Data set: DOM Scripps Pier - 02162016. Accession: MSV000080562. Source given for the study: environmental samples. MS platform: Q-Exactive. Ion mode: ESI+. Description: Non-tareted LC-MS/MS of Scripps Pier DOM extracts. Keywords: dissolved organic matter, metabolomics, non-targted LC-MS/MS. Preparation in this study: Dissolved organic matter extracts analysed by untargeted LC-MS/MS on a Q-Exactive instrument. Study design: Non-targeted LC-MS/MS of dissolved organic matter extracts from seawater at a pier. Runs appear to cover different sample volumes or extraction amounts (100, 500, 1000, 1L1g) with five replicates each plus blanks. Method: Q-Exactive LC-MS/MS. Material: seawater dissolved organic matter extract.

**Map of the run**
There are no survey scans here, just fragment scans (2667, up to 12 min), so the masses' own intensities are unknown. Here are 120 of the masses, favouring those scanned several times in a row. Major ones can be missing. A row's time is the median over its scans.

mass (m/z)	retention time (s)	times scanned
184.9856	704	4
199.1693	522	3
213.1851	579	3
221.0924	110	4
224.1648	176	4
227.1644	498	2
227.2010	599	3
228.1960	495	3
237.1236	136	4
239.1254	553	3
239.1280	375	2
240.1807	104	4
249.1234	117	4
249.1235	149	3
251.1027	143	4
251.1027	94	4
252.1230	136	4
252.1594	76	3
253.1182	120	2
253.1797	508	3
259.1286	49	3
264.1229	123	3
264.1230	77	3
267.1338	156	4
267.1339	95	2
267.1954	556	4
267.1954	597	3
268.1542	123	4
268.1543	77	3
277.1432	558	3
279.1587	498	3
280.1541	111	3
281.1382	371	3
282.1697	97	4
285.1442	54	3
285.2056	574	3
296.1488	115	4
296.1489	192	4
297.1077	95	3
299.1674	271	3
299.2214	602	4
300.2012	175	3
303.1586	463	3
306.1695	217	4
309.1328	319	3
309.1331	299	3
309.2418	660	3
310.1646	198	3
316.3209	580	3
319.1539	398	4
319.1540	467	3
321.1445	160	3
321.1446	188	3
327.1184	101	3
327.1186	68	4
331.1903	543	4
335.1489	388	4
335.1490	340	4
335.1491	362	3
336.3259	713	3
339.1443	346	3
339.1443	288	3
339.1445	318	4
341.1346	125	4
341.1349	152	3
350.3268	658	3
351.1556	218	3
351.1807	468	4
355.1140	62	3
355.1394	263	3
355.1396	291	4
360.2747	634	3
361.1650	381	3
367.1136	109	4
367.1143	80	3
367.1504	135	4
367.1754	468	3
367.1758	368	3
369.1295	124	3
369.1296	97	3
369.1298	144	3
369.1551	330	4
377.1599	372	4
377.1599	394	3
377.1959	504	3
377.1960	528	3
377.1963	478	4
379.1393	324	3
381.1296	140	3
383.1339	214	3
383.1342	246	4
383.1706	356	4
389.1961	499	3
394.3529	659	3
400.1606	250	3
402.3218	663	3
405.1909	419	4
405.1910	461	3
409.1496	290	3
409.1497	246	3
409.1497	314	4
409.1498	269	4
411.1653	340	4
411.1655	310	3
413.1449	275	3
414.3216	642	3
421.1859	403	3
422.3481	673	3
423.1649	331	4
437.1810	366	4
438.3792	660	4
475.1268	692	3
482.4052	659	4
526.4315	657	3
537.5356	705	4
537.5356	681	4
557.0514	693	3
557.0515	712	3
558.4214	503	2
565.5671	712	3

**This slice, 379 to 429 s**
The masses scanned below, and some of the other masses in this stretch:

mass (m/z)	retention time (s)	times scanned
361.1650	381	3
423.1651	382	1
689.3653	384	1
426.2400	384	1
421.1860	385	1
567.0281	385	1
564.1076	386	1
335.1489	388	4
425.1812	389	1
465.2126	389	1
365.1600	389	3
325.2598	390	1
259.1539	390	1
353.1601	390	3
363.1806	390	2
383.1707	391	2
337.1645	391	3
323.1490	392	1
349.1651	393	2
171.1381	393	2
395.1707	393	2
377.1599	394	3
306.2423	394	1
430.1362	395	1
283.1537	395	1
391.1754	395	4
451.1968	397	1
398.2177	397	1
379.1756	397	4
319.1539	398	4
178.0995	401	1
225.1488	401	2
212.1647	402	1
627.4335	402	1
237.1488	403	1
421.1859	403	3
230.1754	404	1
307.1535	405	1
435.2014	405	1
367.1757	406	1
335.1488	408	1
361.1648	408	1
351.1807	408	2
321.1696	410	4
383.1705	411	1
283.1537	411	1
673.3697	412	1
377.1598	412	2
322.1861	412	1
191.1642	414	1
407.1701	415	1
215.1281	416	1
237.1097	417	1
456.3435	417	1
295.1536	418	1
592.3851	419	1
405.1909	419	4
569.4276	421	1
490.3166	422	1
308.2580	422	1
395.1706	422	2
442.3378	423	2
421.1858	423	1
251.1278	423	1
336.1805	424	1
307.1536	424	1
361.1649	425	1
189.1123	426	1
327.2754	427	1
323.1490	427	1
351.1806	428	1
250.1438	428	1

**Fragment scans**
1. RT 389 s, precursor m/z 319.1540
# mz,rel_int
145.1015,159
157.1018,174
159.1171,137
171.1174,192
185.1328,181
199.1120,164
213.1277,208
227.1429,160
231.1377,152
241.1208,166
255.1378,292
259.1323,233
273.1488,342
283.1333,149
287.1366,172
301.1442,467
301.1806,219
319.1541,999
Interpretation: The ion is C18H23O5+.
Fragment ions:
  319.1541: C18H23O5+ precursor
  301.1442: C18H21O4+ (H2O lost)
  283.1333: C18H19O3+ (2 H2O lost)
  273.1488: C17H21O3+ (CH2O2 lost)
  259.1323: C16H19O3+ (C2H4O2 lost)
  255.1378: C17H19O2+ (CH2O2 + H2O lost)
  231.1377: C15H19O2+ (C3H4O3 lost)
  227.1429: C16H19O+ (C2H4O4 lost)
  213.1277: C15H17O+
  199.1120: C14H15O+
  185.1328: C14H17+
  171.1174: C13H15+
  159.1171: C12H15+
  157.1018: C12H13+
  145.1015: C11H13+

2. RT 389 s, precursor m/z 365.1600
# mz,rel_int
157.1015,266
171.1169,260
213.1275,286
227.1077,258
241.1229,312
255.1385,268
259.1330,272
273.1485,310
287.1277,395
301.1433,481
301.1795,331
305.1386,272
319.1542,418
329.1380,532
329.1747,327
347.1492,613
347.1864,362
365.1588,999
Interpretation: The ion is C19H25O7+.
Fragment ions:
  365.1588: C19H25O7+ precursor
  347.1492: C19H23O6+ (H2O lost)
  329.1380: C19H21O5+ (2 H2O lost)
  319.1542: C18H23O5+ (CH2O2 lost)
  305.1386: C17H21O5+ (C2H4O2 lost)
  301.1433: C18H21O4+ (CH2O2 + H2O lost)
  287.1277: C17H19O4+ (C2H6O3 lost)
  273.1485: C17H21O3+ (C2H4O4 lost)
  259.1330: C16H19O3+
  255.1385: C17H19O2+
  241.1229: C16H17O2+
  227.1077: C15H15O2+
  213.1275: C15H17O+
  171.1169: C13H15+
  157.1015: C12H13+

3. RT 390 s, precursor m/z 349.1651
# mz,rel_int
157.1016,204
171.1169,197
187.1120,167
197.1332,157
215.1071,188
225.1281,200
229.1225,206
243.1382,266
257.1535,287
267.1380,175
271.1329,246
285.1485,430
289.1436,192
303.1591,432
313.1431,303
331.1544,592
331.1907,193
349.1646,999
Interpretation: The ion is C19H25O6+.
Fragment ions:
  349.1646: C19H25O6+ precursor
  331.1544: C19H23O5+ (H2O lost)
  313.1431: C19H21O4+ (2 H2O lost)
  303.1591: C18H23O4+ (CH2O2 lost)
  289.1436: C17H21O4+ (C2H4O2 lost)
  285.1485: C18H21O3+ (CH2O2 + H2O lost)
  271.1329: C17H19O3+ (C2H6O3 lost)
  267.1380: C18H19O2+
  257.1535: C17H21O2+ (C2H4O4 lost)
  243.1382: C16H19O2+
  229.1225: C15H17O2+
  225.1281: C16H17O+
  215.1071: C14H15O2+
  197.1332: C15H17+
  187.1120: C13H15O+
  171.1169: C13H15+
  157.1016: C12H13+

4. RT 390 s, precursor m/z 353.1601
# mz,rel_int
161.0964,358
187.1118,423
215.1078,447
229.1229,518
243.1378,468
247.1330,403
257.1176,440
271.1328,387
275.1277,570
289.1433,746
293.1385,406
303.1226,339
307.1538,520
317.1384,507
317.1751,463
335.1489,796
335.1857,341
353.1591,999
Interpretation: Ion C18H25O7+, likely [M+H]+ of C18H24O7; structure open.
Fragment ions:
  353.1591: C18H25O7+ precursor
  335.1489: C18H23O6+ (H2O lost)
  317.1384: C18H21O5+ (2 H2O lost)
  307.1538: C17H23O5+ (CH2O2 lost)
  303.1226: C17H19O5+
  293.1385: C16H21O5+ (C2H4O2 lost)
  289.1433: C17H21O4+ (CH2O2 + H2O lost)
  275.1277: C16H19O4+ (C2H6O3 lost)
  271.1328: C17H19O3+
  257.1176: C16H17O3+
  247.1330: C15H19O3+
  243.1378: C16H19O2+
  229.1229: C15H17O2+
  215.1078: C14H15O2+
  187.1118: C13H15O+
  161.0964: C11H13O+

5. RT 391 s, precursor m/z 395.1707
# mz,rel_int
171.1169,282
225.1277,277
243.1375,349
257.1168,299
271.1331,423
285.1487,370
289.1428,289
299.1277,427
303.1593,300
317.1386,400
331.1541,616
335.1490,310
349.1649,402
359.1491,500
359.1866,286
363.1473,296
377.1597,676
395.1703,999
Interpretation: Ion C20H27O8+, likely [M+H]+ of C20H26O8; structure open.
Fragment ions:
  395.1703: C20H27O8+ precursor
  377.1597: C20H25O7+ (H2O lost)
  359.1491: C20H23O6+ (2 H2O lost)
  349.1649: C19H25O6+ (CH2O2 lost)
  335.1490: C18H23O6+ (C2H4O2 lost)
  331.1541: C19H23O5+ (CH2O2 + H2O lost)
  317.1386: C18H21O5+ (C2H6O3 lost)
  303.1593: C18H23O4+ (C2H4O4 lost)
  299.1277: C18H19O4+
  289.1428: C17H21O4+
  285.1487: C18H21O3+
  271.1331: C17H19O3+
  257.1168: C16H17O3+
  243.1375: C16H19O2+
  225.1277: C16H17O+
  171.1169: C13H15+

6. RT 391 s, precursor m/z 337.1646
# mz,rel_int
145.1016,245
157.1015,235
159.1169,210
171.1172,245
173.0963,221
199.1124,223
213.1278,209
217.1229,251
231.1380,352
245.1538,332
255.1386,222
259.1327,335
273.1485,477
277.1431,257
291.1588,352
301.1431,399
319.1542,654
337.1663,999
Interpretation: Ion C18H25O6+, likely [M+H]+ of C18H24O6; structure open.
Fragment ions:
  337.1663: C18H25O6+ precursor
  319.1542: C18H23O5+ (H2O lost)
  301.1431: C18H21O4+ (2 H2O lost)
  291.1588: C17H23O4+ (CH2O2 lost)
  277.1431: C16H21O4+ (C2H4O2 lost)
  273.1485: C17H21O3+ (CH2O2 + H2O lost)
  259.1327: C16H19O3+ (C2H6O3 lost)
  255.1386: C17H19O2+
  245.1538: C16H21O2+ (C2H4O4 lost)
  231.1380: C15H19O2+
  217.1229: C14H17O2+
  213.1278: C15H17O+
  199.1124: C14H15O+
  173.0963: C12H13O+
  171.1172: C13H15+
  159.1169: C12H15+
  157.1015: C12H13+
  145.1016: C11H13+

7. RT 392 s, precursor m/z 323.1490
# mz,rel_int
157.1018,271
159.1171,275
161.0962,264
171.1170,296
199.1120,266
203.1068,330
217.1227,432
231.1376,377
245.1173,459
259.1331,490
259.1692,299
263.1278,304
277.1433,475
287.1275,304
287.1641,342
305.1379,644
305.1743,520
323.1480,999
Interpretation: Ion C17H23O6+, likely [M+H]+ of C17H22O6; structure open.
Fragment ions:
  323.1480: C17H23O6+ precursor
  305.1379: C17H21O5+ (H2O lost)
  287.1275: C17H19O4+ (2 H2O lost)
  277.1433: C16H21O4+ (CH2O2 lost)
  263.1278: C15H19O4+ (C2H4O2 lost)
  259.1331: C16H19O3+ (CH2O2 + H2O lost)
  245.1173: C15H17O3+ (C2H6O3 lost)
  231.1376: C15H19O2+ (C2H4O4 lost)
  217.1227: C14H17O2+
  203.1068: C13H15O2+
  199.1120: C14H15O+
  171.1170: C13H15+
  161.0962: C11H13O+
  159.1171: C12H15+
  157.1018: C12H13+

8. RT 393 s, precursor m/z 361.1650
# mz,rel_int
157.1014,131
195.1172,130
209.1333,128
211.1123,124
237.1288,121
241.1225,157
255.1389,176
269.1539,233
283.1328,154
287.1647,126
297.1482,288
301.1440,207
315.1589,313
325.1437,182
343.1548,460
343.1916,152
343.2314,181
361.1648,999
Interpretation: The ion is C20H25O6+.
Fragment ions:
  361.1648: C20H25O6+ precursor
  343.1548: C20H23O5+ (H2O lost)
  325.1437: C20H21O4+ (2 H2O lost)
  315.1589: C19H23O4+ (CH2O2 lost)
  301.1440: C18H21O4+ (C2H4O2 lost)
  297.1482: C19H21O3+ (CH2O2 + H2O lost)
  287.1647: C18H23O3+ (C2H2O3 lost)
  283.1328: C18H19O3+ (C2H6O3 lost)
  269.1539: C18H21O2+ (C2H4O4 lost)
  255.1389: C17H19O2+
  241.1225: C16H17O2+
  211.1123: C15H15O+
  209.1333: C16H17+
  195.1172: C15H15+
  157.1014: C12H13+

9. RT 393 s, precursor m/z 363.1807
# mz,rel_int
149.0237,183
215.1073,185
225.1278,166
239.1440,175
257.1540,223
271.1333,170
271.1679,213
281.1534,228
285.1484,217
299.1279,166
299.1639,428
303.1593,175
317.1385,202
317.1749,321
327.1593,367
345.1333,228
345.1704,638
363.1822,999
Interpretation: The ion is C20H27O6+.
Fragment ions:
  363.1822: C20H27O6+ precursor
  345.1704: C20H25O5+ (H2O lost)
  327.1593: C20H23O4+ (2 H2O lost)
  317.1749: C19H25O4+ (CH2O2 lost)
  317.1385: C18H21O5+ (C2H6O lost)
  303.1593: C18H23O4+ (C2H4O2 lost)
  299.1639: C19H23O3+ (CH2O2 + H2O lost)
  299.1279: C18H19O4+
  285.1484: C18H21O3+ (C2H6O3 lost)
  281.1534: C19H21O2+
  271.1333: C17H19O3+ (C3H8O3 lost)
  257.1540: C17H21O2+
  239.1440: C17H19O+
  225.1278: C16H17O+
  215.1073: C14H15O2+
  149.0237: C8H5O3+

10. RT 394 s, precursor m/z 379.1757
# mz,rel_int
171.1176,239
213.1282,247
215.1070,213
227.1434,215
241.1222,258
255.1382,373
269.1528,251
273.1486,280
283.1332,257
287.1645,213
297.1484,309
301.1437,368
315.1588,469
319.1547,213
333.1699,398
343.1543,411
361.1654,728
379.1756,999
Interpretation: Ion C20H27O7+, likely [M+H]+ of C20H26O7; structure open.
Fragment ions:
  379.1756: C20H27O7+ precursor
  361.1654: C20H25O6+ (H2O lost)
  343.1543: C20H23O5+ (2 H2O lost)
  333.1699: C19H25O5+ (CH2O2 lost)
  319.1547: C18H23O5+ (C2H4O2 lost)
  315.1588: C19H23O4+ (CH2O2 + H2O lost)
  301.1437: C18H21O4+ (C2H6O3 lost)
  297.1484: C19H21O3+
  287.1645: C18H23O3+ (C2H4O4 lost)
  283.1332: C18H19O3+
  273.1486: C17H21O3+
  255.1382: C17H19O2+
  241.1222: C16H17O2+
  227.1434: C16H19O+
  215.1070: C14H15O2+
  213.1282: C15H17O+
  171.1176: C13H15+

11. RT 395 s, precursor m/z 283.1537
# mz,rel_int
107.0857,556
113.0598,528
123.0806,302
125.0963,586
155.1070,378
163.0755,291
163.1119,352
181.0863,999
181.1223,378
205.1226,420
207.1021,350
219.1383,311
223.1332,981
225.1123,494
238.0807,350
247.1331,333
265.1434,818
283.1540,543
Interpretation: The ion is C15H23O5+.
Fragment ions:
  283.1540: C15H23O5+ precursor
  265.1434: C15H21O4+ (H2O lost)
  247.1331: C15H19O3+ (2 H2O lost)
  225.1123: C12H17O4+ (C3H6O lost)
  223.1332: C13H19O3+ (C2H4O2 lost)
  219.1383: C14H19O2+ (CH2O2 + H2O lost)
  207.1021: C12H15O3+ (C3H8O2 lost)
  205.1226: C13H17O2+ (C2H6O3 lost)
  181.1223: C11H17O2+
  181.0863: C10H13O3+
  163.1119: C11H15O+
  163.0755: C10H11O2+
  155.1070: C9H15O2+
  125.0963: C8H13O+
  123.0806: C8H11O+
  113.0598: C6H9O2+
  107.0857: C8H11+

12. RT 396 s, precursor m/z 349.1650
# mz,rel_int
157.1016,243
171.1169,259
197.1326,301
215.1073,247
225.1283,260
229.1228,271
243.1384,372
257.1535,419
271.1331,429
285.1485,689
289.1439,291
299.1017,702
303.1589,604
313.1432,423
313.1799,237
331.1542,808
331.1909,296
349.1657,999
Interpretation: The ion is C19H25O6+.
Fragment ions:
  349.1657: C19H25O6+ precursor
  331.1542: C19H23O5+ (H2O lost)
  313.1432: C19H21O4+ (2 H2O lost)
  303.1589: C18H23O4+ (CH2O2 lost)
  289.1439: C17H21O4+ (C2H4O2 lost)
  285.1485: C18H21O3+ (CH2O2 + H2O lost)
  271.1331: C17H19O3+ (C2H6O3 lost)
  257.1535: C17H21O2+ (C2H4O4 lost)
  243.1384: C16H19O2+
  229.1228: C15H17O2+
  225.1283: C16H17O+
  215.1073: C14H15O2+
  197.1326: C15H17+
  171.1169: C13H15+
  157.1016: C12H13+

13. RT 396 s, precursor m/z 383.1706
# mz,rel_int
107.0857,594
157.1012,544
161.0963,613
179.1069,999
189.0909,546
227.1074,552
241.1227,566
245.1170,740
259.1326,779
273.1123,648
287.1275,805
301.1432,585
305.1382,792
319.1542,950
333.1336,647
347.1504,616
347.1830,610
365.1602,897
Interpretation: Ion C19H27O8+, likely [M+H]+ of C19H26O8; structure open.
Fragment ions:
  365.1602: C19H25O7+ (H2O lost)
  347.1504: C19H23O6+ (2 H2O lost)
  333.1336: C18H21O6+
  319.1542: C18H23O5+ (CH2O2 + H2O lost)
  305.1382: C17H21O5+ (C2H6O3 lost)
  301.1432: C18H21O4+
  287.1275: C17H19O4+
  273.1123: C16H17O4+
  259.1326: C16H19O3+
  245.1170: C15H17O3+
  241.1227: C16H17O2+
  189.0909: C12H13O2+
  179.1069: C11H15O2+
  161.0963: C11H13O+
  157.1012: C12H13+
  107.0857: C8H11+

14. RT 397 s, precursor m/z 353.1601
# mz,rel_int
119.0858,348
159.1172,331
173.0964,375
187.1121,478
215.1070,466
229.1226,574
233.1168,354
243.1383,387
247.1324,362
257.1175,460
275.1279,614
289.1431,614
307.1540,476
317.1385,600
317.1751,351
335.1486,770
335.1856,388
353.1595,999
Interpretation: Ion C18H25O7+, likely [M+H]+ of C18H24O7; structure open.
Fragment ions:
  353.1595: C18H25O7+ precursor
  335.1486: C18H23O6+ (H2O lost)
  317.1385: C18H21O5+ (2 H2O lost)
  307.1540: C17H23O5+ (CH2O2 lost)
  289.1431: C17H21O4+ (CH2O2 + H2O lost)
  275.1279: C16H19O4+ (C2H6O3 lost)
  257.1175: C16H17O3+
  247.1324: C15H19O3+
  243.1383: C16H19O2+
  233.1168: C14H17O3+
  229.1226: C15H17O2+
  215.1070: C14H15O2+
  187.1121: C13H15O+
  173.0964: C12H13O+
  159.1172: C12H15+
  119.0858: C9H11+

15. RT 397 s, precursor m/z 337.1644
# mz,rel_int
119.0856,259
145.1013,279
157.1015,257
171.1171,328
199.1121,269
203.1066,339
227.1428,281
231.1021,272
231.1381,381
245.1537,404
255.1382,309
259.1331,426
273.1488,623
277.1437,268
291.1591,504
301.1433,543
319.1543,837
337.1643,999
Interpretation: The ion is C18H25O6+.
Fragment ions:
  337.1643: C18H25O6+ precursor
  319.1543: C18H23O5+ (H2O lost)
  301.1433: C18H21O4+ (2 H2O lost)
  291.1591: C17H23O4+ (CH2O2 lost)
  277.1437: C16H21O4+ (C2H4O2 lost)
  273.1488: C17H21O3+ (CH2O2 + H2O lost)
  259.1331: C16H19O3+ (C2H6O3 lost)
  255.1382: C17H19O2+
  245.1537: C16H21O2+ (C2H4O4 lost)
  231.1381: C15H19O2+
  231.1021: C14H15O3+
  227.1428: C16H19O+
  203.1066: C13H15O2+
  199.1121: C14H15O+
  171.1171: C13H15+
  157.1015: C12H13+
  145.1013: C11H13+
  119.0856: C9H11+

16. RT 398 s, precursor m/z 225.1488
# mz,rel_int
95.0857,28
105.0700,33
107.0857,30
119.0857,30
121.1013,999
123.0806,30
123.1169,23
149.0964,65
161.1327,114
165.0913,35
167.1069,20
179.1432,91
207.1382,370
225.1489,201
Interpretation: Ion C13H21O3+, likely [M+H]+ of C13H20O3; structure open.
Fragment ions:
  225.1489: C13H21O3+ precursor
  207.1382: C13H19O2+ (H2O lost)
  179.1432: C12H19O+ (CH2O2 lost)
  161.1327: C12H17+ (CH2O2 + H2O lost)
  149.0964: C10H13O+ (C3H8O2 lost)
  121.1013: C9H13+

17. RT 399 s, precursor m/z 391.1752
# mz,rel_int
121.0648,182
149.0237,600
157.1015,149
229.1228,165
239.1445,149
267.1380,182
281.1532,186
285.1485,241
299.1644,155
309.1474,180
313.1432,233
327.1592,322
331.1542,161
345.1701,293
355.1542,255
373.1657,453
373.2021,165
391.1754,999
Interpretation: The ion is C21H27O7+.
Fragment ions:
  391.1754: C21H27O7+ precursor
  373.1657: C21H25O6+ (H2O lost)
  355.1542: C21H23O5+ (2 H2O lost)
  345.1701: C20H25O5+ (CH2O2 lost)
  331.1542: C19H23O5+ (C2H4O2 lost)
  327.1592: C20H23O4+ (CH2O2 + H2O lost)
  313.1432: C19H21O4+ (C2H6O3 lost)
  299.1644: C19H23O3+ (C2H4O4 lost)
  285.1485: C18H21O3+
  281.1532: C19H21O2+
  267.1380: C18H19O2+
  229.1228: C15H17O2+
  157.1015: C12H13+
  149.0237: C8H5O3+
  121.0648: C8H9O+

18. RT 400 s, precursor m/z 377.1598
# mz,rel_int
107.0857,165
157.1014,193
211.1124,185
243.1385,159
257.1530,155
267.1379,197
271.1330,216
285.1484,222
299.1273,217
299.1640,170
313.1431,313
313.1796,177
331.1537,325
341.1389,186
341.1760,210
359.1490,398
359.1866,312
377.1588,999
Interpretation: The ion is C20H25O7+.
Fragment ions:
  377.1588: C20H25O7+ precursor
  359.1490: C20H23O6+ (H2O lost)
  341.1389: C20H21O5+ (2 H2O lost)
  331.1537: C19H23O5+ (CH2O2 lost)
  313.1431: C19H21O4+ (CH2O2 + H2O lost)
  299.1640: C19H23O3+ (CH2O4 lost)
  299.1273: C18H19O4+ (C2H6O3 lost)
  285.1484: C18H21O3+ (C2H4O4 lost)
  271.1330: C17H19O3+
  267.1379: C18H19O2+
  257.1530: C17H21O2+
  243.1385: C16H19O2+
  211.1124: C15H15O+
  157.1014: C12H13+
  107.0857: C8H11+

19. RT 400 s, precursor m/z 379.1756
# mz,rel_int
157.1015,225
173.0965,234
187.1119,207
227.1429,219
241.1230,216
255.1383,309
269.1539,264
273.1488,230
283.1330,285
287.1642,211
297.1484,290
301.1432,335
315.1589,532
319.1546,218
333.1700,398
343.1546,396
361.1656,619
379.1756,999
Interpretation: Ion C20H27O7+, likely [M+H]+ of C20H26O7; structure open.
Fragment ions:
  379.1756: C20H27O7+ precursor
  361.1656: C20H25O6+ (H2O lost)
  343.1546: C20H23O5+ (2 H2O lost)
  333.1700: C19H25O5+ (CH2O2 lost)
  319.1546: C18H23O5+ (C2H4O2 lost)
  315.1589: C19H23O4+ (CH2O2 + H2O lost)
  301.1432: C18H21O4+ (C2H6O3 lost)
  297.1484: C19H21O3+
  287.1642: C18H23O3+ (C2H4O4 lost)
  283.1330: C18H19O3+
  273.1488: C17H21O3+
  269.1539: C18H21O2+
  255.1383: C17H19O2+
  241.1230: C16H17O2+
  227.1429: C16H19O+
  187.1119: C13H15O+
  173.0965: C12H13O+
  157.1015: C12H13+

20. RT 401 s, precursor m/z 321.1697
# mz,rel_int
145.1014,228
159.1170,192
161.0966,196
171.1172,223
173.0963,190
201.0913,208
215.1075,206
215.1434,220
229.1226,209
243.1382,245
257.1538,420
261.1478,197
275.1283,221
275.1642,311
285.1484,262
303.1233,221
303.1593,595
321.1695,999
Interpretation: Ion C18H25O5+, likely [M+H]+ of C18H24O5; structure open.
Fragment ions:
  321.1695: C18H25O5+ precursor
  303.1593: C18H23O4+ (H2O lost)
  285.1484: C18H21O3+ (2 H2O lost)
  275.1642: C17H23O3+ (CH2O2 lost)
  275.1283: C16H19O4+ (C2H6O lost)
  257.1538: C17H21O2+ (CH2O2 + H2O lost)
  243.1382: C16H19O2+ (C2H6O3 lost)
  229.1226: C15H17O2+ (C3H8O3 lost)
  215.1434: C15H19O+
  215.1075: C14H15O2+
  201.0913: C13H13O2+
  173.0963: C12H13O+
  171.1172: C13H15+
  161.0966: C11H13O+
  159.1170: C12H15+
  145.1014: C11H13+

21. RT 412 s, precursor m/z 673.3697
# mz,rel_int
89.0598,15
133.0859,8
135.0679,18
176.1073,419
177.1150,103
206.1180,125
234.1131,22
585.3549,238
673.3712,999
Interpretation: Formula candidates: C36H53N2O10+, score 0.22.

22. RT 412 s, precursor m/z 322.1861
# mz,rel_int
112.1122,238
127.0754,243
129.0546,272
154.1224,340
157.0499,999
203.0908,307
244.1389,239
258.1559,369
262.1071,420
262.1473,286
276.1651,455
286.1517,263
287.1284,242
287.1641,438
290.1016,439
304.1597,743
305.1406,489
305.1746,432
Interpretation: Best ion formula, uncertain: C14H28NO7+. This scan alone may not settle the call.

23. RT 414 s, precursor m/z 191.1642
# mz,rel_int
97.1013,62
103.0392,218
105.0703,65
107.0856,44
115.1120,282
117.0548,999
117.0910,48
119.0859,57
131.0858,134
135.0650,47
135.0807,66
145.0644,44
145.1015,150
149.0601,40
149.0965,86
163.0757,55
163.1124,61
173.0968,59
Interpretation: Best ion formula, uncertain: C10H23O3+. Some main peaks are unassigned, so the spectrum may be mixed.

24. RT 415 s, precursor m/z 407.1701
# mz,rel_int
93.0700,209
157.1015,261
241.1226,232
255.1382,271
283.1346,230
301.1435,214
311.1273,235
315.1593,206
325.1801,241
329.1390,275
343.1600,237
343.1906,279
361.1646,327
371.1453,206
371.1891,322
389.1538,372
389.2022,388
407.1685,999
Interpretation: Ion C21H27O8+, likely [M+H]+ of C21H26O8; structure open. This scan alone may not settle the call.
Fragment ions:
  407.1685: C21H27O8+ precursor
  361.1646: C20H25O6+ (CH2O2 lost)
  329.1390: C19H21O5+ (C2H6O3 lost)
  315.1593: C19H23O4+ (C2H4O4 lost)
  311.1273: C19H19O4+
  301.1435: C18H21O4+
  255.1382: C17H19O2+
  241.1226: C16H17O2+
  157.1015: C12H13+
  93.0700: C7H9+

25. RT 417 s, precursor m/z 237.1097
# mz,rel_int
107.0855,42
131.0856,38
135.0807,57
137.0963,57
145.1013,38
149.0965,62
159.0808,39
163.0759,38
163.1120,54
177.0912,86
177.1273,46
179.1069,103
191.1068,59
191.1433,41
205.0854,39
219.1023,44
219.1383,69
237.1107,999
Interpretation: Ion C11H18NaO4+, likely [M+Na]+ of C11H18O4; structure open. Another ion of the same compound would help confirm this.
Fragment ions:
  237.1107: C11H18NaO4+ precursor
  179.1069: C11H15O2+
  177.0912: C11H13O2+
  163.1120: C11H15O+
  163.0759: C10H11O2+
  159.0808: C11H11O+
  149.0965: C10H13O+
  145.1013: C11H13+
  137.0963: C9H13O+
  135.0807: C9H11O+
  131.0856: C10H11+
  107.0855: C8H11+

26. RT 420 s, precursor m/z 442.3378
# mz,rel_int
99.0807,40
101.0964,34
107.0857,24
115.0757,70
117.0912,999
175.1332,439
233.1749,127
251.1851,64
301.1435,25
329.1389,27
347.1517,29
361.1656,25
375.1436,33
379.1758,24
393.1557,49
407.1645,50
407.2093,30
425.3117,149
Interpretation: Likely PPG (7), CC(O)COC(C)COC(C)COC(C)COC(C)COC(C)COC(C)CO (C21H44O8, [M+NH4]+). Likely class: Organooxygen compounds.
Structure candidates for C21H44O8 [M+NH4]+, most likely first:
  PPG (7), CC(O)COC(C)COC(C)COC(C)COC(C)COC(C)COC(C)CO 73%
  CC(O)COCC(C)OCC(C)OCC(C)OCC(C)OCC(C)OCC(C)O 4%
  not listed 23%
Fragment ions:
  425.3117: C21H45O8+ (NH3 lost)
  251.1851: C12H27O5+
  233.1749: C12H25O4+
  175.1332: C9H19O3+
  117.0912: C6H13O2+
  115.0757: C6H11O2+
  99.0807: C6H11O+

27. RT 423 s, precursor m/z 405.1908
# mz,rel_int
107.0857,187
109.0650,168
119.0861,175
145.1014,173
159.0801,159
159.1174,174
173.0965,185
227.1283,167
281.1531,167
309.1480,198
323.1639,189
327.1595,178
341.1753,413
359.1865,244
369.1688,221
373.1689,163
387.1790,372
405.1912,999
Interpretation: Ion C22H29O7+, likely [M+H]+ of C22H28O7; structure open.
Fragment ions:
  405.1912: C22H29O7+ precursor
  369.1688: C22H25O5+ (2 H2O lost)
  359.1865: C21H27O5+ (CH2O2 lost)
  341.1753: C21H25O4+ (CH2O2 + H2O lost)
  327.1595: C20H23O4+ (C2H6O3 lost)
  323.1639: C21H23O3+
  309.1480: C20H21O3+
  281.1531: C19H21O2+
  227.1283: C12H19O4+
  173.0965: C12H13O+
  159.1174: C12H15+
  159.0801: C11H11O+
  145.1014: C11H13+
  119.0861: C9H11+
  109.0650: C7H9O+
  107.0857: C8H11+

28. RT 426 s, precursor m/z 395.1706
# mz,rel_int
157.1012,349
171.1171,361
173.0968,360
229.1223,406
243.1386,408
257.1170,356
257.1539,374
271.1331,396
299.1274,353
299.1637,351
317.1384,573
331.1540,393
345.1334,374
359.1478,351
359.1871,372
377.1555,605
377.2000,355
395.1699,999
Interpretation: Ion C20H27O8+, likely [M+H]+ of C20H26O8; structure open.
Fragment ions:
  395.1699: C20H27O8+ precursor
  345.1334: C19H21O6+
  331.1540: C19H23O5+ (CH2O2 + H2O lost)
  317.1384: C18H21O5+ (C2H6O3 lost)
  299.1637: C19H23O3+ (CH4O5 lost)
  299.1274: C18H19O4+
  271.1331: C17H19O3+
  257.1539: C17H21O2+
  257.1170: C16H17O3+
  243.1386: C16H19O2+
  229.1223: C15H17O2+
  173.0968: C12H13O+
  171.1171: C13H15+
  157.1012: C12H13+

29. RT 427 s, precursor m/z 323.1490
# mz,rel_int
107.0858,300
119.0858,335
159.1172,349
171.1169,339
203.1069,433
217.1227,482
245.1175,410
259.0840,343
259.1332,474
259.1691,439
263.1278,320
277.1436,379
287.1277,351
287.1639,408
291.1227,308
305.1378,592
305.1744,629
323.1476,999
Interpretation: Ion C17H23O6+, likely [M+H]+ of C17H22O6; structure open.
Fragment ions:
  323.1476: C17H23O6+ precursor
  305.1378: C17H21O5+ (H2O lost)
  291.1227: C16H19O5+ (CH4O lost)
  287.1277: C17H19O4+ (2 H2O lost)
  277.1436: C16H21O4+ (CH2O2 lost)
  263.1278: C15H19O4+ (C2H4O2 lost)
  259.1332: C16H19O3+ (CH2O2 + H2O lost)
  245.1175: C15H17O3+ (C2H6O3 lost)
  217.1227: C14H17O2+
  203.1069: C13H15O2+
  171.1169: C13H15+
  159.1172: C12H15+
  119.0858: C9H11+
  107.0858: C8H11+

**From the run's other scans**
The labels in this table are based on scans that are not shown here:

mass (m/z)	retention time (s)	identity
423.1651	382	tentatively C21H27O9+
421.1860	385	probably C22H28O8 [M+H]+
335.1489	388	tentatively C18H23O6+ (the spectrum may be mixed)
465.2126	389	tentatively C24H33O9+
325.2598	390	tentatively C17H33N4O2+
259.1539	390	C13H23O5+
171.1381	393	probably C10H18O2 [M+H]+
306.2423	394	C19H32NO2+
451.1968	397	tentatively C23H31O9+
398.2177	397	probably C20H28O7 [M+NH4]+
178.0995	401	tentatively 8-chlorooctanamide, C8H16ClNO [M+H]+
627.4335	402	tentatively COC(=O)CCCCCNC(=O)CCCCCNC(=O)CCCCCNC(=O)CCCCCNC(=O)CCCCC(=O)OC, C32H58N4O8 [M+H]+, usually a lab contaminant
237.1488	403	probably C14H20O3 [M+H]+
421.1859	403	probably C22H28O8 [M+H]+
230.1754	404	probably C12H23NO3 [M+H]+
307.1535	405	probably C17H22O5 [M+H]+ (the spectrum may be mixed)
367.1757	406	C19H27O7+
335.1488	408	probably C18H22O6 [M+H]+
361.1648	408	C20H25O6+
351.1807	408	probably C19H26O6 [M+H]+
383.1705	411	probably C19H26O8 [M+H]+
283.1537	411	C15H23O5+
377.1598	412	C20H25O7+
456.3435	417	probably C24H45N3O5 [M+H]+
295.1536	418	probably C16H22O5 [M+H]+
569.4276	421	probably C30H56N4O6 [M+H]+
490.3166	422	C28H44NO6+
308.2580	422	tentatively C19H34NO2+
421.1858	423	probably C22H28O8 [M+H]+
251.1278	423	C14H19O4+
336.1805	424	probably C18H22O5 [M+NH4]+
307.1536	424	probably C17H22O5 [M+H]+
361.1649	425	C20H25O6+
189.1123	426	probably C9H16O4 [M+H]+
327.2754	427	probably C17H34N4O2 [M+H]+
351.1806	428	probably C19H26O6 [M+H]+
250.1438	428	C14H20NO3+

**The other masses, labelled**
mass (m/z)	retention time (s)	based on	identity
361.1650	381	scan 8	C20H25O6+
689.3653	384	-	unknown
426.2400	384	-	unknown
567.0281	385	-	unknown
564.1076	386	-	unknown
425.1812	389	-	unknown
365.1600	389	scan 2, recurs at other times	C19H25O7+ (perhaps background, or a peak's tail)
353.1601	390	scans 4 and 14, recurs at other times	probably C18H24O7 [M+H]+ (perhaps background, or a peak's tail)
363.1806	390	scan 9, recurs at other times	C20H27O6+ (perhaps background, or a peak's tail)
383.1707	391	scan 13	probably C19H26O8 [M+H]+
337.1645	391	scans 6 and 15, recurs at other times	probably C18H24O6 [M+H]+ (perhaps background, or a peak's tail)
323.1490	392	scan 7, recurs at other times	probably C17H22O6 [M+H]+ (perhaps background, or a peak's tail)
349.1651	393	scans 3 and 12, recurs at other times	C19H25O6+ (perhaps background, or a peak's tail)
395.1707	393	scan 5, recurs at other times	probably C20H26O8 [M+H]+ (perhaps background, or a peak's tail)
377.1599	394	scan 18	C20H25O7+
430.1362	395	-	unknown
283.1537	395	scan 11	C15H23O5+
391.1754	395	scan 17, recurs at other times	C21H27O7+ (perhaps background, or a peak's tail)
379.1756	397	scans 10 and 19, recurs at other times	probably C20H26O7 [M+H]+ (perhaps background, or a peak's tail)
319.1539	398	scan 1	C18H23O5+
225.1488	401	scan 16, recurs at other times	probably C13H20O3 [M+H]+ (perhaps background, or a peak's tail)
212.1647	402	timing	probably [M+H-H2O]+ of the molecule that gives 230.1754 (C12H23NO3)
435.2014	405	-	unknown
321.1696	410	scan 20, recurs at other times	probably C18H24O5 [M+H]+ (perhaps background, or a peak's tail)
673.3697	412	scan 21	unknown
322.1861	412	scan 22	tentatively C14H28NO7+
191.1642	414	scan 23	tentatively C10H23O3+ (the spectrum may be mixed)
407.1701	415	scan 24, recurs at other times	probably C21H26O8 [M+H]+ (perhaps background, or a peak's tail)
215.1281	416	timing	probably [M+H]+ of the molecule that gives 237.1097 (C11H18O4)
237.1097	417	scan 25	probably C11H18O4 [M+Na]+
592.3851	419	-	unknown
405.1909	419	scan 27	probably C22H28O7 [M+H]+
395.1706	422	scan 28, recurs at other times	probably C20H26O8 [M+H]+ (perhaps background, or a peak's tail)
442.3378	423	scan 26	likely PPG (7), C21H44O8 [M+NH4]+, usually a lab contaminant
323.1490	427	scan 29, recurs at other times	probably C17H22O6 [M+H]+ (perhaps background, or a peak's tail)

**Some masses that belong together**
- At 404 s, 2 masses probably come from one molecule, C12H23NO3: 230.1754 [M+H]+ and 212.1647 [M+H-H2O]+.
- At 417 s, 2 masses probably come from one molecule, C11H18O4: 237.1097 [M+Na]+ and 215.1281 [M+H]+.